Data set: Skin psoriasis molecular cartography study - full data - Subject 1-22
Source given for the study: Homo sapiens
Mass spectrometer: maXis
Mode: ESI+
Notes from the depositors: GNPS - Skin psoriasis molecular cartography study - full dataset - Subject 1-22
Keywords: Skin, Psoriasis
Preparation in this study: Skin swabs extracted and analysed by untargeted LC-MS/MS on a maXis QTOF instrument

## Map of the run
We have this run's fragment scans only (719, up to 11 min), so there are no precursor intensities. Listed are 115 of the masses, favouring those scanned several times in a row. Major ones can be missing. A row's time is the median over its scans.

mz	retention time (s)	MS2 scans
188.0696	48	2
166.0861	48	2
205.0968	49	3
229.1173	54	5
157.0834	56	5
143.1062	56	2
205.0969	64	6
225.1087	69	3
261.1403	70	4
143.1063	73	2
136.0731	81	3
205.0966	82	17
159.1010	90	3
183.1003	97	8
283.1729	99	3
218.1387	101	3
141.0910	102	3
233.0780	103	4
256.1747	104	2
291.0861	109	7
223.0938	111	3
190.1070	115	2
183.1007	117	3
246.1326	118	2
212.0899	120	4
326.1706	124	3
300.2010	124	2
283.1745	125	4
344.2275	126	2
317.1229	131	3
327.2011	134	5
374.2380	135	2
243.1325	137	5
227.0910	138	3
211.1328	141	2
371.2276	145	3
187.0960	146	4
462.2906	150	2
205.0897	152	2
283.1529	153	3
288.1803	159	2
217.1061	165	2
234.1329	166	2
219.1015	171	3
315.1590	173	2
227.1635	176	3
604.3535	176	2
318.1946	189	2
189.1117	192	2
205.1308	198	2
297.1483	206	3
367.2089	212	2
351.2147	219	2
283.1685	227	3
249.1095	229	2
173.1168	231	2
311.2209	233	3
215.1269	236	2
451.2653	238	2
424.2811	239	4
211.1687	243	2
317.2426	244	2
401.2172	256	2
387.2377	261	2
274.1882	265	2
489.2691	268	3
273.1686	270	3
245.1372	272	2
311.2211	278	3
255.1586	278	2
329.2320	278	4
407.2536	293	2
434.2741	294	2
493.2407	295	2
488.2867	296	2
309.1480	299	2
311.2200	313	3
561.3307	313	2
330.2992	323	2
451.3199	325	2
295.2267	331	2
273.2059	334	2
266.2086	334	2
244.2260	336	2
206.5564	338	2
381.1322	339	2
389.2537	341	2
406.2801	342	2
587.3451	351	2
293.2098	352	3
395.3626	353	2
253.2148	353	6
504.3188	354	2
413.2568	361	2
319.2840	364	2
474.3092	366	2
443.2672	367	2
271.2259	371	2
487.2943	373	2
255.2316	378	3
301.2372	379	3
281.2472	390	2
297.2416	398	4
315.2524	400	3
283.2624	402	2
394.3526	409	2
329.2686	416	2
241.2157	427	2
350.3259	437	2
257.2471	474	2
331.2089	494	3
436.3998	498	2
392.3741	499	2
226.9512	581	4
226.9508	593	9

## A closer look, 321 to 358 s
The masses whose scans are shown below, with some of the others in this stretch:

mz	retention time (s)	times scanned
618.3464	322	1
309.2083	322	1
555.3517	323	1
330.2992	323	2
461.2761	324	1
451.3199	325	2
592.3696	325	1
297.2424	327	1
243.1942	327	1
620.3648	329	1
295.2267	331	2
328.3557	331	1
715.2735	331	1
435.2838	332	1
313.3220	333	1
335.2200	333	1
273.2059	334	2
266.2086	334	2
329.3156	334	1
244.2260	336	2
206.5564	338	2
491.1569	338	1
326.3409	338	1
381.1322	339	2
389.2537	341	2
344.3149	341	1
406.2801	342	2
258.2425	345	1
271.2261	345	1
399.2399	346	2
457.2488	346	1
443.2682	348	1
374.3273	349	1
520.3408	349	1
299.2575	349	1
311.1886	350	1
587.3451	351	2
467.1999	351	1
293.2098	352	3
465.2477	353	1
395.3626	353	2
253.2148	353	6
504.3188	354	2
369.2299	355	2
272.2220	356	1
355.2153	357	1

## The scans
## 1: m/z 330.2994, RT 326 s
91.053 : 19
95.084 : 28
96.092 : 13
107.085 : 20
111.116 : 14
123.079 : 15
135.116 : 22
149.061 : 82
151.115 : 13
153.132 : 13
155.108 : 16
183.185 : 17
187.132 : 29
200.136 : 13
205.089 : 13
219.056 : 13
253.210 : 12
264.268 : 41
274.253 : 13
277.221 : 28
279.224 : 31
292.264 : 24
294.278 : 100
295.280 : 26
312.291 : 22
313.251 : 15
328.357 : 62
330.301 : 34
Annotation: Tentative composition C19H40NO3+.

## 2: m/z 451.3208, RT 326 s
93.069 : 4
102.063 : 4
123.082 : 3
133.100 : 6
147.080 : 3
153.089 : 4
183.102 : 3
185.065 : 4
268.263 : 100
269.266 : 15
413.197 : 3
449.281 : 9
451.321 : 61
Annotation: [M+H]+ of C22H46N2O5S; a weak lead is CCCCCCCCCCCCCC(=O)NCCC[N+](C)(C)CC(O)CS(=O)(=O)[O-] or something close to it. A better scan would help confirm this.
Peak formulas, by exact mass:
- 451.321 C22H47N2O5S+ precursor
- 268.263 C17H34NO+ (C5H13NO4S lost)

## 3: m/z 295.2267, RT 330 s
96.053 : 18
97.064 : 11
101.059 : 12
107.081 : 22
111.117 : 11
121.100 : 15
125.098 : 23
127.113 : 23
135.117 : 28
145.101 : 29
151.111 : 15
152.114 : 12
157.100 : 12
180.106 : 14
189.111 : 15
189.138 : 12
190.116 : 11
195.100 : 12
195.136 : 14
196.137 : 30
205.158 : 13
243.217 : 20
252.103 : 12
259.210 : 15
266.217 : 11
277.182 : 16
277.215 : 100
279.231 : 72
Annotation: Ion formula C18H31O3+; adduct and structure open.

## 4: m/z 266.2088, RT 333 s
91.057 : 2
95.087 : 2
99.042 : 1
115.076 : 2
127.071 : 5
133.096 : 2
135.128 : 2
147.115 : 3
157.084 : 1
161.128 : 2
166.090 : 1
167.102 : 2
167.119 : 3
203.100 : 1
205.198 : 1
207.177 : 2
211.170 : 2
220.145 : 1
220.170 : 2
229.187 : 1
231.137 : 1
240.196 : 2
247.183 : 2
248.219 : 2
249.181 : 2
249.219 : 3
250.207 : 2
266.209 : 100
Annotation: Tentative composition C14H29NNaO2+. Another ion of the same compound would help confirm this.

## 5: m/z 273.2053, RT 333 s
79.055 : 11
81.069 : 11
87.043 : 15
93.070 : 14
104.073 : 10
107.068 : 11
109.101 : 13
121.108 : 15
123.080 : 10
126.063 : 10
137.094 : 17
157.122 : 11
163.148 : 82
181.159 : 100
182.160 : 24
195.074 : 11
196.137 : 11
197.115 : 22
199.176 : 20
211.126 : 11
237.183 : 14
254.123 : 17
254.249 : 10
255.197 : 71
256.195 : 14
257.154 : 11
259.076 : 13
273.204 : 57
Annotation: Likely formula C15H28O4 ([M+H]+, ion C15H29O4+).
Peak formulas, by exact mass:
- 273.204 C15H29O4+ precursor
- 255.197 C15H27O3+ (H2O lost)
- 237.183 C15H25O2+ (2 H2O lost)
- 181.159 C12H21O+ (C3H8O3 lost)
- 163.148 C12H19+
- 157.122 C9H17O2+ (C6H12O2 lost)
- 123.080 C8H11O+
- 109.101 C8H13+ (C7H16O4 lost)
- 93.070 C7H9+
- 87.043 C4H7O2+ (C11H22O2 lost)
- 81.069 C6H9+ (C9H20O4 lost)
- 79.055 C6H7+

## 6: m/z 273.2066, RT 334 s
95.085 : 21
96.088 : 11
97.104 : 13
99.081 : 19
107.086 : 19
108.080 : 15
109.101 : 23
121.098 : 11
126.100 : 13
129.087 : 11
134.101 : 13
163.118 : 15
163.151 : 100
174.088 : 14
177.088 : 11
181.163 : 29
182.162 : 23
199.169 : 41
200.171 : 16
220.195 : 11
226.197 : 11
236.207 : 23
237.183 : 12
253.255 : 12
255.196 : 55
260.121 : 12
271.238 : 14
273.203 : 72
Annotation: Tentative composition C15H29O4+.

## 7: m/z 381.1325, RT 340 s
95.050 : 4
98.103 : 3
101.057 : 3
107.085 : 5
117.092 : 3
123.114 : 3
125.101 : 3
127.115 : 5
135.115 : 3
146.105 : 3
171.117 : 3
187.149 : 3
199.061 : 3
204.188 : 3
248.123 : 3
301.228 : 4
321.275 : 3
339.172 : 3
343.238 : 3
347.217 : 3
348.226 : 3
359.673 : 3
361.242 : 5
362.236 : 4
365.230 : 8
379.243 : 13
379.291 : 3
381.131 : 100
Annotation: Tentative composition C20H22NaO6+. A better scan would help confirm this.

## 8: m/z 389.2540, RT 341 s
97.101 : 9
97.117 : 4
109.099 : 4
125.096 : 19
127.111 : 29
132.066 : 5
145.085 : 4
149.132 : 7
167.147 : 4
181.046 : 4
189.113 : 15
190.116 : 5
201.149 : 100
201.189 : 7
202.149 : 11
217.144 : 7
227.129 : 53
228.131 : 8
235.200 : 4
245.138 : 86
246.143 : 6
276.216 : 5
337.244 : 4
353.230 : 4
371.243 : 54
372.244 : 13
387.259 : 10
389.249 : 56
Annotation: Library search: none. Candidate ion formulas, none certain: C21H33N4O3+ 0.49. Neutral losses: H2O to 371.243. Fragments with one fitting formula: 149.132 C11H17+, 97.101 C7H13+.

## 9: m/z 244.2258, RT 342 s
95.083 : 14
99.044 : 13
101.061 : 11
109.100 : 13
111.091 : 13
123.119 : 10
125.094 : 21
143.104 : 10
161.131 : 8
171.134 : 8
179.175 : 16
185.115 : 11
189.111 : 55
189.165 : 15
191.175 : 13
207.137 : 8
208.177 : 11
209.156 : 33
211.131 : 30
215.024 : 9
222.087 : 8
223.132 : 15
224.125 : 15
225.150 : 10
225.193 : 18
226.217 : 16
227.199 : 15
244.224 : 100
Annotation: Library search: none. No formula scored well. Neutral losses: NH3 to 227.199.

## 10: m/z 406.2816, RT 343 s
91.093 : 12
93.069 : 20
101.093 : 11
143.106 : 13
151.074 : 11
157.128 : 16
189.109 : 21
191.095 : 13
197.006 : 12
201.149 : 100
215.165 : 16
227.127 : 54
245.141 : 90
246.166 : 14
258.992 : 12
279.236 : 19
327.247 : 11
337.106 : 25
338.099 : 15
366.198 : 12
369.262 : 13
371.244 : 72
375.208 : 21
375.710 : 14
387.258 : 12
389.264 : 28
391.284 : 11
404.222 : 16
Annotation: Tentative composition C20H40NO7+. A better scan would help confirm this. Some main peaks are unassigned, so the spectrum may be mixed.

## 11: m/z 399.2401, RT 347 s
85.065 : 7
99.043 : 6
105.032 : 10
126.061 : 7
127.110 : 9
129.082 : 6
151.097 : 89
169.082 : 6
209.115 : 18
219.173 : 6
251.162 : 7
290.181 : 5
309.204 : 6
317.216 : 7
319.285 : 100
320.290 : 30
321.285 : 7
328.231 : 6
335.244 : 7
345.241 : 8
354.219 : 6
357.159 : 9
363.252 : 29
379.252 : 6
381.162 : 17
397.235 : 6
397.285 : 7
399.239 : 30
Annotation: Likely formula C18H38O7S ([M+H]+, ion C18H39O7S+). Class: Organic sulfuric acids and derivatives. A better scan would help confirm this.
Candidates for C18H38O7S [M+H]+, with the chance of each:
- 45% 2-[2-(2-dodecoxyethoxy)ethoxy]ethyl hydrogen sulfate, CCCCCCCCCCCCOCCOCCOCCOS(=O)(=O)O
- 55% other
Peak formulas, by exact mass:
- 399.239 C18H39O7S+ precursor
- 335.244 C17H35O6+ (CH4OS lost)
- 319.285 C18H39O4+ (SO3 lost)
- 317.216 C17H33O3S+
- 309.204 C18H29O4+
- 251.162 C15H23O3+
- 219.173 C15H23O+
- 209.115 C12H17O3+
- 151.097 C6H15O4+
- 105.032 C7H5O+
- 99.043 C5H7O2+
- 85.065 C5H9O+

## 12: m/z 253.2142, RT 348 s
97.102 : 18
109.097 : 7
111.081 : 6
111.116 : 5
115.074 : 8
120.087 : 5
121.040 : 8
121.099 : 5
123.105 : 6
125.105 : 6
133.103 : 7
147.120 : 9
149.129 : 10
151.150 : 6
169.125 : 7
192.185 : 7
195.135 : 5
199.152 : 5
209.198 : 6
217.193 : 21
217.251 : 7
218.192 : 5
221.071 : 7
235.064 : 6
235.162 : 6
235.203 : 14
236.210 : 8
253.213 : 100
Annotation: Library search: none. No formula scored well. Neutral losses: H2O to 235.203, 2 H2O to 217.193. Fragments with one fitting formula: 111.116 C8H15+.

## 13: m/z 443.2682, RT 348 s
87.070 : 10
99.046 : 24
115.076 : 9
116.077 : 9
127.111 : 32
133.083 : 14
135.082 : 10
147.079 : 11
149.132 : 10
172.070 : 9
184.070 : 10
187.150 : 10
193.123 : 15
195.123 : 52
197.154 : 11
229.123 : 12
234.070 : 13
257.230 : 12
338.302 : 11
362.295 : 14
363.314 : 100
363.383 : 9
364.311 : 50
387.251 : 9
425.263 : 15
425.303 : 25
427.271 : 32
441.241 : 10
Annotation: Tentative composition C20H43O8S+. A better scan would help confirm this.

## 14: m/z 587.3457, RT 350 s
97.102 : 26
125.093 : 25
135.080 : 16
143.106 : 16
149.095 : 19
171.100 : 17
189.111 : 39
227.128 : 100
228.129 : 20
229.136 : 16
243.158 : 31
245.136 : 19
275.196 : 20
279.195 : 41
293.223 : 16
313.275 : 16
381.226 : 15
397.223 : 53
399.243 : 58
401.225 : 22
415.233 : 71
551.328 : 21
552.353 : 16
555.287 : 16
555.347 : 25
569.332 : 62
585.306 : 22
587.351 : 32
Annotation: Tentative composition C30H51O11+.
Peak formulas, by exact mass:
- 569.332 C30H49O10+ (H2O lost)
- 415.233 C21H35O8+ (C9H16O3 lost)
- 397.223 C21H33O7+ (C9H18O4 lost)
- 381.226 C21H33O6+
- 313.275 C19H37O3+
- 279.195 C17H27O3+
- 245.136 C12H21O5+
- 243.158 C13H23O4+
- 227.128 C12H19O4+
- 189.111 C9H17O4+
- 171.100 C9H15O3+
- 149.095 C10H13O+
- 143.106 C8H15O2+
- 135.080 C9H11O+
- 97.102 C7H13+

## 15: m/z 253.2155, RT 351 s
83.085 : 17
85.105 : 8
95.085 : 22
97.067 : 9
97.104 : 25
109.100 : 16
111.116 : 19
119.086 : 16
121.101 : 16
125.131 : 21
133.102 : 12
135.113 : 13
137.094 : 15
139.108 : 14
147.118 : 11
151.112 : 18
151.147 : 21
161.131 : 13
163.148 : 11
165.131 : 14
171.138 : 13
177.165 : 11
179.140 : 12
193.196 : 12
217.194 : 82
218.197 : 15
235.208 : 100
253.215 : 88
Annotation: Ion formula C16H29O2+; adduct and structure open.
Peak formulas, by exact mass:
- 253.215 C16H29O2+ precursor
- 217.194 C16H25+ (2 H2O lost)
- 193.196 C14H25+ (C2H4O2 lost)
- 171.138 C10H19O2+ (C6H10 lost)
- 163.148 C12H19+ (C4H10O2 lost)
- 151.147 C11H19+ (C5H10O2 lost)
- 151.112 C10H15O+ (C6H14O lost)
- 133.102 C10H13+
- 125.131 C9H17+ (C7H12O2 lost)
- 121.101 C9H13+ (C7H16O2 lost)
- 119.086 C9H11+
- 111.116 C8H15+ (C8H14O2 lost)
- 95.085 C7H11+ (C9H18O2 lost)
- 83.085 C6H11+ (C10H18O2 lost)

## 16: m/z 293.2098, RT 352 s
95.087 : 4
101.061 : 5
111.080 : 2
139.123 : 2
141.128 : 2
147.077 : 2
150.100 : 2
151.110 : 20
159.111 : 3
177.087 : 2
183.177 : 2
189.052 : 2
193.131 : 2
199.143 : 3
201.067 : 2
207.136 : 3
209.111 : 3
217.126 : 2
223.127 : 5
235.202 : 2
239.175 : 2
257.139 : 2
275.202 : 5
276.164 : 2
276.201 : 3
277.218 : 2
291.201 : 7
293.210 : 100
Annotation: Tentative composition C18H29O3+. A better scan would help confirm this.

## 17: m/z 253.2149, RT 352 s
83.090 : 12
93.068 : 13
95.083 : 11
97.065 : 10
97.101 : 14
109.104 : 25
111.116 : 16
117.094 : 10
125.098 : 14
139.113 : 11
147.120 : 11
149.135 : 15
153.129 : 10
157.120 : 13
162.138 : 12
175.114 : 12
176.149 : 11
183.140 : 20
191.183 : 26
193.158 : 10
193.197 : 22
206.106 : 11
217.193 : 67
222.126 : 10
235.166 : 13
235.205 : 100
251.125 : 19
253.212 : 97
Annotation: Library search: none. No formula scored well. Neutral losses: H2O to 235.205, 2 H2O to 217.193. Fragments with one fitting formula: 111.116 C8H15+, 97.101 C7H13+.

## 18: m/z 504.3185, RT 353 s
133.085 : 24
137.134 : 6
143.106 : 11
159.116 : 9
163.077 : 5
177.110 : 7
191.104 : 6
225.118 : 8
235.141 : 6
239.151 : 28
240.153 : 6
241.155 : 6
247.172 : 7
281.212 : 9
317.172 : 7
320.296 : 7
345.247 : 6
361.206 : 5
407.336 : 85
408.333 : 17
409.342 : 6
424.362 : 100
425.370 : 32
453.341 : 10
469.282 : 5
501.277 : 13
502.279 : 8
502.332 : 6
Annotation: Tentative composition C22H50NO9S+.
Peak formulas, by exact mass:
- 469.282 C22H45O8S+ (H2O + NH3 lost)
- 408.333 C21H46NO6+ (CH4O3S lost)
- 407.336 C22H47O6+ (H3NO3S lost)
- 345.247 C19H37O3S+
- 320.296 C21H38NO+
- 247.172 C13H27O2S+
- 239.151 C13H21NO3+•
- 159.116 C12H15+
- 143.106 C8H15O2+
- 133.085 C6H13O3+

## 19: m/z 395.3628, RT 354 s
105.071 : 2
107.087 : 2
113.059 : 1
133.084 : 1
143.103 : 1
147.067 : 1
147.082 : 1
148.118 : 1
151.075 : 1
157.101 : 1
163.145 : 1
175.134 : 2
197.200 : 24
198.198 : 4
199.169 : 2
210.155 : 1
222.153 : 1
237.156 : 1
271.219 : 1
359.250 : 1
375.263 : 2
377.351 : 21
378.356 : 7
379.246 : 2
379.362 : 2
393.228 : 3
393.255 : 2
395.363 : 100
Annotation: Tentative composition C24H47N2O2+.
Peak formulas, by exact mass:
- 395.363 C24H47N2O2+ precursor
- 377.351 C24H45N2O+ (H2O lost)
- 199.169 C12H23O2+ (C12H24N2 lost)
- 197.200 C12H25N2+ (C12H22O2 lost)
- 157.101 C12H13+
- 151.075 C9H11O2+
- 113.059 C6H9O2+
- 105.071 C8H9+

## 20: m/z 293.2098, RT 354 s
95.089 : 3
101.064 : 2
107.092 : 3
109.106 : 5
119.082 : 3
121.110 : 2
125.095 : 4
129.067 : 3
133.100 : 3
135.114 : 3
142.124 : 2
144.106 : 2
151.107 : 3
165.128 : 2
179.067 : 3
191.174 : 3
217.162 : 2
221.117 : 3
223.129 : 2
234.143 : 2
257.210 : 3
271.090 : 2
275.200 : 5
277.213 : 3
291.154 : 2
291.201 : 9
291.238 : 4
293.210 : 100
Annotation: Ion formula C18H29O3+; adduct and structure open. A better scan would help confirm this.

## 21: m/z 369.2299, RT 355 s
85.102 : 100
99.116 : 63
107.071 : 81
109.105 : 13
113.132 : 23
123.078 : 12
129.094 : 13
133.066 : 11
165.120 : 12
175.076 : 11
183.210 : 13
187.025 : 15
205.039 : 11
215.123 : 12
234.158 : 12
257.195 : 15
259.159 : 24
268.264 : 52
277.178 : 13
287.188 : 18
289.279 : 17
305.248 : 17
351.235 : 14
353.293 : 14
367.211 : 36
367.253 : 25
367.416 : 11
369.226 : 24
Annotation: Tentative composition C17H37O6S+.

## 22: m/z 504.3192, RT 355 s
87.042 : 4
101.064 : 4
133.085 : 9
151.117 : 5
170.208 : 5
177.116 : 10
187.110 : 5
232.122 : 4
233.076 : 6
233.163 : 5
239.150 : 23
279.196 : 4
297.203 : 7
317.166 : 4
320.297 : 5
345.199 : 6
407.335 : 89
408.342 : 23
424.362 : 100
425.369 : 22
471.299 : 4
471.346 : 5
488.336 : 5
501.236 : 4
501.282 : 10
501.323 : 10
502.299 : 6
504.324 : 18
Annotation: Tentative composition C22H50NO9S+.

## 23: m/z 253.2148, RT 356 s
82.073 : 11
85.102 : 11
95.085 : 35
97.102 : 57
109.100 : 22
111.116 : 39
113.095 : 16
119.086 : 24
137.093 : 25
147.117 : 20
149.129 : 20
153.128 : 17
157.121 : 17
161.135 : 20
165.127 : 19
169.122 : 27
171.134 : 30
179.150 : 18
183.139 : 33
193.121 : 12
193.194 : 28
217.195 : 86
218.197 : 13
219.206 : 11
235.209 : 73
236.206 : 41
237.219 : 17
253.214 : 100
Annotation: Ion formula C16H29O2+; adduct and structure open.

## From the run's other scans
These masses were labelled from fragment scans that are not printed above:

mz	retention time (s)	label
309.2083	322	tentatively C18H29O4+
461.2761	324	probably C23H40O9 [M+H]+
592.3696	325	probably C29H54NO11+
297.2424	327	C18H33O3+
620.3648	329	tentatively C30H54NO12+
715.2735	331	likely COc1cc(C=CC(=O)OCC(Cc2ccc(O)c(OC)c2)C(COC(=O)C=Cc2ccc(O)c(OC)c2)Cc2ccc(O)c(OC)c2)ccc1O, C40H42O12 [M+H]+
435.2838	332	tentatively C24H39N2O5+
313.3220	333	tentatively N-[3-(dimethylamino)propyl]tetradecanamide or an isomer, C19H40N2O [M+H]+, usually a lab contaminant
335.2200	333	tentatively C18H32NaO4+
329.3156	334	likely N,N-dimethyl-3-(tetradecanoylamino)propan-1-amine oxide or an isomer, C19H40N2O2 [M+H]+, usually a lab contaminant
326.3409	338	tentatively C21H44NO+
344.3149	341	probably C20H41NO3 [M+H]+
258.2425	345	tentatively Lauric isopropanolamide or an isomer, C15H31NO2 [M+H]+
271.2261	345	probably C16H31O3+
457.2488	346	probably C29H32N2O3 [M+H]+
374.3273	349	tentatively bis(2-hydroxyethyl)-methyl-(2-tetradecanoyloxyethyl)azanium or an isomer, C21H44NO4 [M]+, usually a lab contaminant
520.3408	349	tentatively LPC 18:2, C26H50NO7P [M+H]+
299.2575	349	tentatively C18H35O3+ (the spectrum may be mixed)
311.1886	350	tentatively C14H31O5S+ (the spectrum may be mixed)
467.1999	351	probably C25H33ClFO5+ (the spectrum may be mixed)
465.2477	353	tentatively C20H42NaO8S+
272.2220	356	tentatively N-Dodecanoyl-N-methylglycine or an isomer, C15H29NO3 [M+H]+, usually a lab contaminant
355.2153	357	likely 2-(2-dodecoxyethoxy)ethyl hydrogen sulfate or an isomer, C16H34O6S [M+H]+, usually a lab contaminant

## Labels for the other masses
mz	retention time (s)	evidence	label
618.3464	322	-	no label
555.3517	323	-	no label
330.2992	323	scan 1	tentatively C19H40NO3+
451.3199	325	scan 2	tentatively CCCCCCCCCCCCCC(=O)NCCC[N+](C)(C)CC(O)CS(=O)(=O)[O-] or an isomer, C22H46N2O5S [M+H]+, usually a lab contaminant
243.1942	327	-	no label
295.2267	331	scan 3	probably C18H31O3+
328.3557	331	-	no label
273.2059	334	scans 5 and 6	probably C15H28O4 [M+H]+
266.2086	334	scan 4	tentatively C14H29NNaO2+
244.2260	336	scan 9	no label
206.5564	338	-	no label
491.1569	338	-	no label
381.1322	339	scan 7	tentatively C20H22NaO6+
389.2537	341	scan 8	no label
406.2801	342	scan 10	tentatively C20H40NO7+ (the spectrum may be mixed)
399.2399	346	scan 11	probably C18H38O7S [M+H]+
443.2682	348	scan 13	tentatively C20H43O8S+
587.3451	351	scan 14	tentatively C30H51O11+
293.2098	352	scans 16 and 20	tentatively C18H29O3+
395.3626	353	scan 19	tentatively C24H47N2O2+
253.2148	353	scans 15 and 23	C16H29O2+
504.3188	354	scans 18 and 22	tentatively C22H50NO9S+
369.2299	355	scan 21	tentatively C17H37O6S+